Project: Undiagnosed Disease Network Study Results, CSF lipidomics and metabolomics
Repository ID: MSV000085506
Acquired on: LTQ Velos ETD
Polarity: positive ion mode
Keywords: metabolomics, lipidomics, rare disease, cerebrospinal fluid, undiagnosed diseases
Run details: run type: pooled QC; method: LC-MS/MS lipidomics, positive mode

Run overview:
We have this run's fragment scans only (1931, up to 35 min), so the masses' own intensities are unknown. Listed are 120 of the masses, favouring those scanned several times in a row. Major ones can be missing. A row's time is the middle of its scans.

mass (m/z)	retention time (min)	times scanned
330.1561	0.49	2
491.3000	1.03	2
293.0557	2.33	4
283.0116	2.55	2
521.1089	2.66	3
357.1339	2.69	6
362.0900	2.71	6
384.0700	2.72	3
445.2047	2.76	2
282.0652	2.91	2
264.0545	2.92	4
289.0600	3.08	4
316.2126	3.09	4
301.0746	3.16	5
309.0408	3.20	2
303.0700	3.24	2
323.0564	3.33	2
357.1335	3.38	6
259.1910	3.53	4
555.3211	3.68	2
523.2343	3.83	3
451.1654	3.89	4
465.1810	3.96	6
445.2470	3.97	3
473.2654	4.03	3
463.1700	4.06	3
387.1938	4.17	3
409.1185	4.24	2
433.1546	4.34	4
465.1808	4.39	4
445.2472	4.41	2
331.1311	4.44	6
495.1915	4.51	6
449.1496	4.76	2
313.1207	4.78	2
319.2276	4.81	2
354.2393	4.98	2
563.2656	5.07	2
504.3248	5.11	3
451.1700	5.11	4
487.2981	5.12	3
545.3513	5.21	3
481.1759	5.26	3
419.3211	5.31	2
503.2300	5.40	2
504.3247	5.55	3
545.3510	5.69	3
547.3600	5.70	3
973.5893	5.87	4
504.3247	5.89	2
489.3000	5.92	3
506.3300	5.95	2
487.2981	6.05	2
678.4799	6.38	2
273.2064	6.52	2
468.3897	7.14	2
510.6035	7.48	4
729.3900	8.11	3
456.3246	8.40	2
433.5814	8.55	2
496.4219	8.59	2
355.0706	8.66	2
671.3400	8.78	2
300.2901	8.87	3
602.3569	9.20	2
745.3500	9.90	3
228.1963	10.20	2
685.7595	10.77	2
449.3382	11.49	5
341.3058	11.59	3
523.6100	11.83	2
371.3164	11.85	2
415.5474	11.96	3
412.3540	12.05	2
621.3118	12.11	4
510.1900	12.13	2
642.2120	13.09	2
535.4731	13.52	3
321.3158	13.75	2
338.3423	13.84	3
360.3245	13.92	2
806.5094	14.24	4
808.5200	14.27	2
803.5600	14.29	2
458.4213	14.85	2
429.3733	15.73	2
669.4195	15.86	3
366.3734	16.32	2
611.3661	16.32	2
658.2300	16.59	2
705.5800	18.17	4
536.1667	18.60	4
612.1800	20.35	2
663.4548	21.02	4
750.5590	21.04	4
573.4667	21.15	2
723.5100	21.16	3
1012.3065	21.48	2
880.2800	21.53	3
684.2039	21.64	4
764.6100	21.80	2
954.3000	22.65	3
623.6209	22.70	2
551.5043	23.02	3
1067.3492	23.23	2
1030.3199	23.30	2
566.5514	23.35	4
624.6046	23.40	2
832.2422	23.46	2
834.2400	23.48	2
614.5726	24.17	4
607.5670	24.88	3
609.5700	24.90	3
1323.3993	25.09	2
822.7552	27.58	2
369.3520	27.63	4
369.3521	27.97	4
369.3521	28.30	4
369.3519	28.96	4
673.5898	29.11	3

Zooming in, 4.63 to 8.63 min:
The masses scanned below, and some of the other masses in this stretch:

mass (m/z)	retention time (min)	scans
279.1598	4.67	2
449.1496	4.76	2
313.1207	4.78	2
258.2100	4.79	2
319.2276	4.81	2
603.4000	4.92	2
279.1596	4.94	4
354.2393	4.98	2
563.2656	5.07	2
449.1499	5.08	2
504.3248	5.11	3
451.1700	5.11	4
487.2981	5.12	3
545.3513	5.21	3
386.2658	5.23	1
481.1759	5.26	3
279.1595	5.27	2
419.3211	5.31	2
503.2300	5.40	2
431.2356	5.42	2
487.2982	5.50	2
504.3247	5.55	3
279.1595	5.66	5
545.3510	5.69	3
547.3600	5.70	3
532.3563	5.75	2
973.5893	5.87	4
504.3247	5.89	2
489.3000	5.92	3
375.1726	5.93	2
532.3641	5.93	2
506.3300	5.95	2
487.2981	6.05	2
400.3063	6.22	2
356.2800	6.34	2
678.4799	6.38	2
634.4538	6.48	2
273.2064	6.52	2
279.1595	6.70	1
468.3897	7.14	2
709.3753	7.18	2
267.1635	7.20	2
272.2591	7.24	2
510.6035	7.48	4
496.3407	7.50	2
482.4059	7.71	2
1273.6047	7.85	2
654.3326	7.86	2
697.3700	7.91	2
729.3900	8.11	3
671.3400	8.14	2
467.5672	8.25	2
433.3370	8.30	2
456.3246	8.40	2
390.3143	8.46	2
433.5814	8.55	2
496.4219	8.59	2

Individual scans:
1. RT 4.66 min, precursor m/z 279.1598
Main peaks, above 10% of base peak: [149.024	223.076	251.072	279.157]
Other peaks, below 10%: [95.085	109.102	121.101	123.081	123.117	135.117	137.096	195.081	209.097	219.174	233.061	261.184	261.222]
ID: Likely formula C16H22O4 ([M+H]+, ion C16H23O4+). A better scan would help confirm this.
Possible structures for C16H22O4 [M+H]+ (probability):
  Dibutyl phthalate, CCCCOC(=O)c1ccccc1C(=O)OCCCC, p=13%
  Diisobutyl phthalate, CC(C)COC(=O)c1ccccc1C(=O)OCC(C)C, p=6%
  MEHP, CCCCC(CC)COC(=O)c1ccccc1C(=O)O, p=5%
  Octyl hydrogen phthalate, CCCCCCCCOC(=O)c1ccccc1C(=O)O, p=5%
  Di-tert-butyl phthalate, CC(C)(C)OC(=O)c1ccccc1C(=O)OC(C)(C)C, p=3%
  something else, p=68%
Assigned peaks:
  95.085: C7H11+ loss of C9H12O4
  109.102: C8H13+ loss of C8H10O4
  121.101: C9H13+ loss of C7H10O4
  123.117: C9H15+ loss of C7H8O4
  137.096: C9H13O+ loss of C7H10O3
  149.024: C8H5O3+ loss of C8H18O
  195.081: C14H11O+
  209.097: C15H13O+
  279.157: C16H23O4+ (precursor)

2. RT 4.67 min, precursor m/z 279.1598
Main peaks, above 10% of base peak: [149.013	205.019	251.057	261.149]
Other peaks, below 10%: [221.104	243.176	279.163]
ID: Ion formula C16H23O4+; adduct and structure open. A better scan would help confirm this. Much of the strong signal is not assigned to this ion.

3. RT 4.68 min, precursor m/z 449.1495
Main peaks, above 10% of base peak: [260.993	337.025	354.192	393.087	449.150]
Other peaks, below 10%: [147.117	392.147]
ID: Neutral losses: C4H8 to 393.087. Low-mass fragments fit 147.117 C11H15+.

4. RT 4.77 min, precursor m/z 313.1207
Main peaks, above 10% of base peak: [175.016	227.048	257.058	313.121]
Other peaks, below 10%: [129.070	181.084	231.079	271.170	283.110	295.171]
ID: Candidate ion formulas, none certain: C15H22O5P+ 0.49; C20H18NaO2+ 0.11. Neutral losses: C4H8 to 257.058.

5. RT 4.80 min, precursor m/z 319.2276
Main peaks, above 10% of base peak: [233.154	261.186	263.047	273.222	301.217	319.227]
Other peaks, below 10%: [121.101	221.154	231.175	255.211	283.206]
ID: Ion formula C20H31O3+; adduct and structure open.
Assigned peaks:
  121.101: C9H13+ loss of C11H18O3
  221.154: C14H21O2+ loss of C6H10O
  233.154: C15H21O2+ loss of C5H10O
  255.211: C19H27+ loss of CH2O2 + H2O
  261.186: C17H25O2+ loss of C3H6O
  273.222: C19H29O+ loss of CH2O2
  283.206: C20H27O+ loss of 2 H2O
  301.217: C20H29O2+ loss of H2O
  319.227: C20H31O3+ (precursor)

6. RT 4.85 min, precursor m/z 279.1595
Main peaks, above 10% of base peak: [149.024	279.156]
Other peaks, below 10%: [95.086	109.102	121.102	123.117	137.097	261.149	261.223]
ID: Likely formula C16H22O4 ([M+H]+, ion C16H23O4+).
Assigned peaks:
  95.086: C7H11+ loss of C9H12O4
  109.102: C8H13+ loss of C8H10O4
  121.102: C9H13+ loss of C7H10O4
  123.117: C9H15+ loss of C7H8O4
  137.097: C9H13O+ loss of C7H10O3
  149.024: C8H5O3+ loss of C8H18O
  279.156: C16H23O4+ (precursor)

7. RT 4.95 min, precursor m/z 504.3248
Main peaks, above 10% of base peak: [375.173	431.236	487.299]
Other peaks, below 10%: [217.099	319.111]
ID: Ion formula probably C29H47NO4P+.
Possible structures for C29H43O4P [M+NH4]+ (probability):
  CC(C)(C)c1cc2c(c(C(C)(C)C)c1)OP(=O)(O)Oc1c(cc(C(C)(C)C)cc1C(C)(C)C)C2, p=47%
  something else, p=53%
Assigned peaks:
  319.111: C17H20O4P+ loss of C12H27N
  375.173: C21H28O4P+ loss of C8H19N
  431.236: C25H36O4P+ loss of C4H11N
  487.299: C29H44O4P+ loss of NH3

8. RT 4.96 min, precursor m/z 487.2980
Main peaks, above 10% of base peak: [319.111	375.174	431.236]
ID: [M+H]+ of C29H43O4P; best candidate, uncertain: CC(C)(C)c1cc2c(c(C(C)(C)C)c1)OP(=O)(O)Oc1c(cc(C(C)(C)C)cc1C(C)(C)C)C2.
Possible structures for C29H43O4P [M+H]+ (probability):
  CC(C)(C)c1cc2c(c(C(C)(C)C)c1)OP(=O)(O)Oc1c(cc(C(C)(C)C)cc1C(C)(C)C)C2, p=54%
  CC(C)(C)c1ccc2c(C(C)(C)C)c1Cc1c(C(C)(C)C)ccc(c1C(C)(C)C)OP(=O)(O)O2, p=4%
  COP1(=O)Oc2c(cc(C(C)(C)C)cc2C(C)(C)C)-c2cc(C(C)(C)C)cc(C(C)(C)C)c2O1, p=4%
  CC(C)(C)c1cc2c(c(C(C)(C)C)c1)Cc1c(cc(C(C)(C)C)cc1C(C)(C)C)OP(=O)(O)O2, p=4%
  something else, p=34%
Assigned peaks:
  319.111: C17H20O4P+ loss of C12H24
  375.174: C21H28O4P+ loss of C8H16
  431.236: C25H36O4P+ loss of C4H8

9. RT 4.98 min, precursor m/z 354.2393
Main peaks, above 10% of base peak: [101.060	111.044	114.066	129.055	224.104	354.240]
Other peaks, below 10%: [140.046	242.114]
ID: Ion formula probably C18H32N3O4+.
Possible structures for C18H28N2O4 [M+NH4]+ (probability):
  bis(5-cyanopentyl) hexanedioate, N#CCCCCCOC(=O)CCCCC(=O)OCCCCCC#N, p=12%
  something else, p=88%
Assigned peaks:
  101.060: C5H9O2+
  111.044: C6H7O2+
  114.066: C4H8N3O+
  129.055: C6H9O3+
  140.046: C5H6N3O2+
  224.104: C10H14N3O3+ loss of C8H18O
  242.114: C10H16N3O4+ loss of C8H16
  354.240: C18H32N3O4+ (precursor)

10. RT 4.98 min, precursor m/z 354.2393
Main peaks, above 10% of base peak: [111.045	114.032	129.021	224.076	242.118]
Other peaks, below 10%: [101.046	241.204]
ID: Ion formula probably C18H32N3O4+. A better scan would help confirm this.
Assigned peaks:
  111.045: C6H7O2+

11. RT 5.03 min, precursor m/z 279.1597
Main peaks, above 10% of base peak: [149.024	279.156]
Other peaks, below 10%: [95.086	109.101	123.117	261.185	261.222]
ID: Likely formula C16H22O4 ([M+H]+, ion C16H23O4+).
Assigned peaks:
  95.086: C7H11+ loss of C9H12O4
  109.101: C8H13+ loss of C8H10O4
  149.024: C8H5O3+ loss of C8H18O

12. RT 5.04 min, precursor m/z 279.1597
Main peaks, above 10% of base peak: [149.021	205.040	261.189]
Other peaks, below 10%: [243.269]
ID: Ion formula C16H23O4+; adduct and structure open. A better scan would help confirm this. Much of the strong signal is not assigned to this ion.

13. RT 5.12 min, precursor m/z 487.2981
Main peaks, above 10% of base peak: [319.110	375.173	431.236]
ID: [M+H]+ of C29H43O4P; best candidate, uncertain: CC(C)(C)c1cc2c(c(C(C)(C)C)c1)OP(=O)(O)Oc1c(cc(C(C)(C)C)cc1C(C)(C)C)C2.
Possible structures for C29H43O4P [M+H]+ (probability):
  CC(C)(C)c1cc2c(c(C(C)(C)C)c1)OP(=O)(O)Oc1c(cc(C(C)(C)C)cc1C(C)(C)C)C2, p=54%
  CC(C)(C)c1ccc2c(C(C)(C)C)c1Cc1c(C(C)(C)C)ccc(c1C(C)(C)C)OP(=O)(O)O2, p=4%
  COP1(=O)Oc2c(cc(C(C)(C)C)cc2C(C)(C)C)-c2cc(C(C)(C)C)cc(C(C)(C)C)c2O1, p=4%
  CC(C)(C)c1cc2c(c(C(C)(C)C)c1)Cc1c(cc(C(C)(C)C)cc1C(C)(C)C)OP(=O)(O)O2, p=4%
  something else, p=34%
Assigned peaks:
  319.110: C17H20O4P+ loss of C12H24
  375.173: C21H28O4P+ loss of C8H16
  431.236: C25H36O4P+ loss of C4H8

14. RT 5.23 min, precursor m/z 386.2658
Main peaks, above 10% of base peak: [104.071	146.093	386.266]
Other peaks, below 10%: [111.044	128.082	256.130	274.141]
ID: Candidate ion formulas, none certain: C19H36N3O5+ 0.40. Low-mass fragments fit 104.071 C4H10NO2+.

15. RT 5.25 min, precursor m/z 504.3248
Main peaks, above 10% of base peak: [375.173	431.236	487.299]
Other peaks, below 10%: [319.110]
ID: This mass peaks at the same time as that of scan 8, and the two masses fit one molecule, C29H43O4P, as [M+H]+ there and [M+NH4]+ here. The ion is then C29H47NO4P+.
Possible structures for C29H43O4P [M+NH4]+ (probability):
  CC(C)(C)c1cc2c(c(C(C)(C)C)c1)OP(=O)(O)Oc1c(cc(C(C)(C)C)cc1C(C)(C)C)C2, p=47%
  something else, p=53%
Assigned peaks:
  319.110: C17H20O4P+ loss of C12H27N
  375.173: C21H28O4P+ loss of C8H19N
  431.236: C25H36O4P+ loss of C4H11N
  487.299: C29H44O4P+ loss of NH3

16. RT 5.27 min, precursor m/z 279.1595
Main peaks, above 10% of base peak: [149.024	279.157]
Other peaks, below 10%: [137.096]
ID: Tentatively Dibutyl phthalate, CCCCOC(=O)c1ccccc1C(=O)OCCCC or a related isomer (C16H22O4, [M+H]+).
Assigned peaks:
  149.024: C8H5O3+ loss of C8H18O
  279.157: C16H23O4+ (precursor)

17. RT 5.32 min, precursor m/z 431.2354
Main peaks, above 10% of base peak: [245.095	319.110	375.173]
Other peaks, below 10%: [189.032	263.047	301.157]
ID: Candidate ion formulas, none certain: C25H36O4P+ 0.29. Neutral losses: C4H8 to 375.173.

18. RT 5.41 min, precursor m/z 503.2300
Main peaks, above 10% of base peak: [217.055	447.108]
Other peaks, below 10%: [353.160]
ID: Ion formula probably C25H35N4O5S+. A better scan would help confirm this. Much of the strong signal is not assigned to this ion.

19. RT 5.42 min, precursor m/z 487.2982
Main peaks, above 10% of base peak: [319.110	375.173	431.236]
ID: [M+H]+ of C29H43O4P; best candidate, uncertain: CC(C)(C)c1cc2c(c(C(C)(C)C)c1)OP(=O)(O)Oc1c(cc(C(C)(C)C)cc1C(C)(C)C)C2.
Possible structures for C29H43O4P [M+H]+ (probability):
  CC(C)(C)c1cc2c(c(C(C)(C)C)c1)OP(=O)(O)Oc1c(cc(C(C)(C)C)cc1C(C)(C)C)C2, p=54%
  CC(C)(C)c1ccc2c(C(C)(C)C)c1Cc1c(C(C)(C)C)ccc(c1C(C)(C)C)OP(=O)(O)O2, p=4%
  COP1(=O)Oc2c(cc(C(C)(C)C)cc2C(C)(C)C)-c2cc(C(C)(C)C)cc(C(C)(C)C)c2O1, p=4%
  CC(C)(C)c1cc2c(c(C(C)(C)C)c1)Cc1c(cc(C(C)(C)C)cc1C(C)(C)C)OP(=O)(O)O2, p=4%
  something else, p=34%
Assigned peaks:
  319.110: C17H20O4P+ loss of C12H24
  375.173: C21H28O4P+ loss of C8H16
  431.236: C25H36O4P+ loss of C4H8

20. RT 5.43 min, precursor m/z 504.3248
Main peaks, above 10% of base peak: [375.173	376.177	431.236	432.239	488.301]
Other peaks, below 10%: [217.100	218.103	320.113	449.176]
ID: Elutes with scan 19, and the two masses fit one molecule, C29H43O4P, as [M+H]+ there and [M+NH4]+ here. The ion is then C29H47NO4P+.

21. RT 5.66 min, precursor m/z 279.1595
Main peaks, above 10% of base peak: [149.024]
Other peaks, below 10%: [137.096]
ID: Neutral formula C16H22O4 ([M+H]+); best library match Dibutyl phthalate, SMILES CCCCOC(=O)c1ccccc1C(=O)OCCCC. Isomers are not excluded.
Assigned peaks:
  137.096: C9H13O+ loss of C7H10O3
  149.024: C8H5O3+ loss of C8H18O

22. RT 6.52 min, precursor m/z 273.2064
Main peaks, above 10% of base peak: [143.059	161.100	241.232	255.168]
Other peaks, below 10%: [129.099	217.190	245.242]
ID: Ion formula probably C15H29O4+. A better scan would help confirm this. Much of the strong signal is not assigned to this ion.

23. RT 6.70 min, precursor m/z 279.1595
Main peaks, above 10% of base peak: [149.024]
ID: Likely formula C16H22O4 ([M+H]+, ion C16H23O4+).
Assigned peaks:
  149.024: C8H5O3+ loss of C8H18O

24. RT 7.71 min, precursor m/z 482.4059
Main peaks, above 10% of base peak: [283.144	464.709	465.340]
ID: Ion formula C25H56NO7+; adduct and structure open. A better scan would help confirm this. Much of the strong signal is not assigned to this ion.

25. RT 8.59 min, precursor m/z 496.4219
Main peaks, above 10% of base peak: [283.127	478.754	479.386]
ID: Ion formula C26H58NO7+; adduct and structure open. A better scan would help confirm this.

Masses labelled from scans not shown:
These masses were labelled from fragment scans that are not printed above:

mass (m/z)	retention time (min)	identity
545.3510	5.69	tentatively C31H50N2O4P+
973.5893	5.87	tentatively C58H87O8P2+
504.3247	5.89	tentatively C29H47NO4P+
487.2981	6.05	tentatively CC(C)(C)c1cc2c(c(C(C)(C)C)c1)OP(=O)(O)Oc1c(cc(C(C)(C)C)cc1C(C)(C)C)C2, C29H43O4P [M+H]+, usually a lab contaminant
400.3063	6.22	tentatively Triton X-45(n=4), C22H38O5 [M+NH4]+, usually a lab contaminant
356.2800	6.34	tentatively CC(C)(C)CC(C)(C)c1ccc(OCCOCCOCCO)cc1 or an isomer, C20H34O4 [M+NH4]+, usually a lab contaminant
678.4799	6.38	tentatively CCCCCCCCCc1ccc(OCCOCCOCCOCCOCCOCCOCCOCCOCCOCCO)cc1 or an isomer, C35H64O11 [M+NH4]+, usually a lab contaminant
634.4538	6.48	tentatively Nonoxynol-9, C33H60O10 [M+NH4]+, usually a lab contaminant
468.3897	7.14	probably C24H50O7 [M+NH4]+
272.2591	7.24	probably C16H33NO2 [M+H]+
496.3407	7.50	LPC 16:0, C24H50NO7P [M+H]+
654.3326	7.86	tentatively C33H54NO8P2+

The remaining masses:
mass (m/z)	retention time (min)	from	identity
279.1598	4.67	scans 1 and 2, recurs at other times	probably C16H22O4 [M+H]+ (perhaps background, or a peak's tail)
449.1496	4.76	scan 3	no label
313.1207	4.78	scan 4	no label
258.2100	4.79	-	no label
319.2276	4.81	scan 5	C20H31O3+
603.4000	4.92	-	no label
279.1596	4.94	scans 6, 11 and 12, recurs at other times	probably C16H22O4 [M+H]+ (perhaps background, or a peak's tail)
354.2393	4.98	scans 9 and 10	tentatively C18H32N3O4+
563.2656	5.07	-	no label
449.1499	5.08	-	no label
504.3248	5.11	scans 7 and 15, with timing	probably [M+NH4]+ of the molecule that gives 487.2981 (C29H43O4P), usually a lab contaminant
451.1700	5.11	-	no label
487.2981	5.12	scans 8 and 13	tentatively CC(C)(C)c1cc2c(c(C(C)(C)C)c1)OP(=O)(O)Oc1c(cc(C(C)(C)C)cc1C(C)(C)C)C2, C29H43O4P [M+H]+, usually a lab contaminant
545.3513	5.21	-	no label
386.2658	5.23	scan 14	no label
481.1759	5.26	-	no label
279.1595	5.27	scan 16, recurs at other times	tentatively Dibutyl phthalate or an isomer, C16H22O4 [M+H]+, usually a lab contaminant (perhaps background, or a peak's tail)
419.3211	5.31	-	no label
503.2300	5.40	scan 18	tentatively C25H35N4O5S+ (the spectrum may be mixed)
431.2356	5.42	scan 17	no label
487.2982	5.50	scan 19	tentatively CC(C)(C)c1cc2c(c(C(C)(C)C)c1)OP(=O)(O)Oc1c(cc(C(C)(C)C)cc1C(C)(C)C)C2, C29H43O4P [M+H]+, usually a lab contaminant
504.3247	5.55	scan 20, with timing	probably [M+NH4]+ of the molecule that gives 487.2982 (C29H43O4P), usually a lab contaminant
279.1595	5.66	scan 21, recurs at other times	putatively Dibutyl phthalate or an isomer, C16H22O4 [M+H]+, usually a lab contaminant (perhaps background, or a peak's tail)
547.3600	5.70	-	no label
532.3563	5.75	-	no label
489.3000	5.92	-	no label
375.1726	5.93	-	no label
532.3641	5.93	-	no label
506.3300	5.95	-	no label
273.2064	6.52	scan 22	tentatively C15H29O4+ (the spectrum may be mixed)
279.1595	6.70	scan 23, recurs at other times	probably C16H22O4 [M+H]+ (perhaps background, or a peak's tail)
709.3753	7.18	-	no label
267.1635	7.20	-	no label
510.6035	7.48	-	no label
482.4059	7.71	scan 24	probably C25H56NO7+ (the spectrum may be mixed)
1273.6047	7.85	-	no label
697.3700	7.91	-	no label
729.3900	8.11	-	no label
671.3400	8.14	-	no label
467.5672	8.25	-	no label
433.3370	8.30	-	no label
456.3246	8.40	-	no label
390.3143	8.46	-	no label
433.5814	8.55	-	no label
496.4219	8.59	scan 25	probably C26H58NO7+

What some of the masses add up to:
- At 5.12 min, 2 masses probably come from one molecule, tentatively CC(C)(C)c1cc2c(c(C(C)(C)C)c1)OP(=O)(O)Oc1c(cc(C(C)(C)C)cc1C(C)(C)C)C2 (C29H43O4P), usually a lab contaminant: 487.2981 [M+H]+ and 504.3248 [M+NH4]+.
- At 5.50 min, 2 masses probably come from one molecule, tentatively CC(C)(C)c1cc2c(c(C(C)(C)C)c1)OP(=O)(O)Oc1c(cc(C(C)(C)C)cc1C(C)(C)C)C2 (C29H43O4P), usually a lab contaminant: 487.2982 [M+H]+ and 504.3247 [M+NH4]+.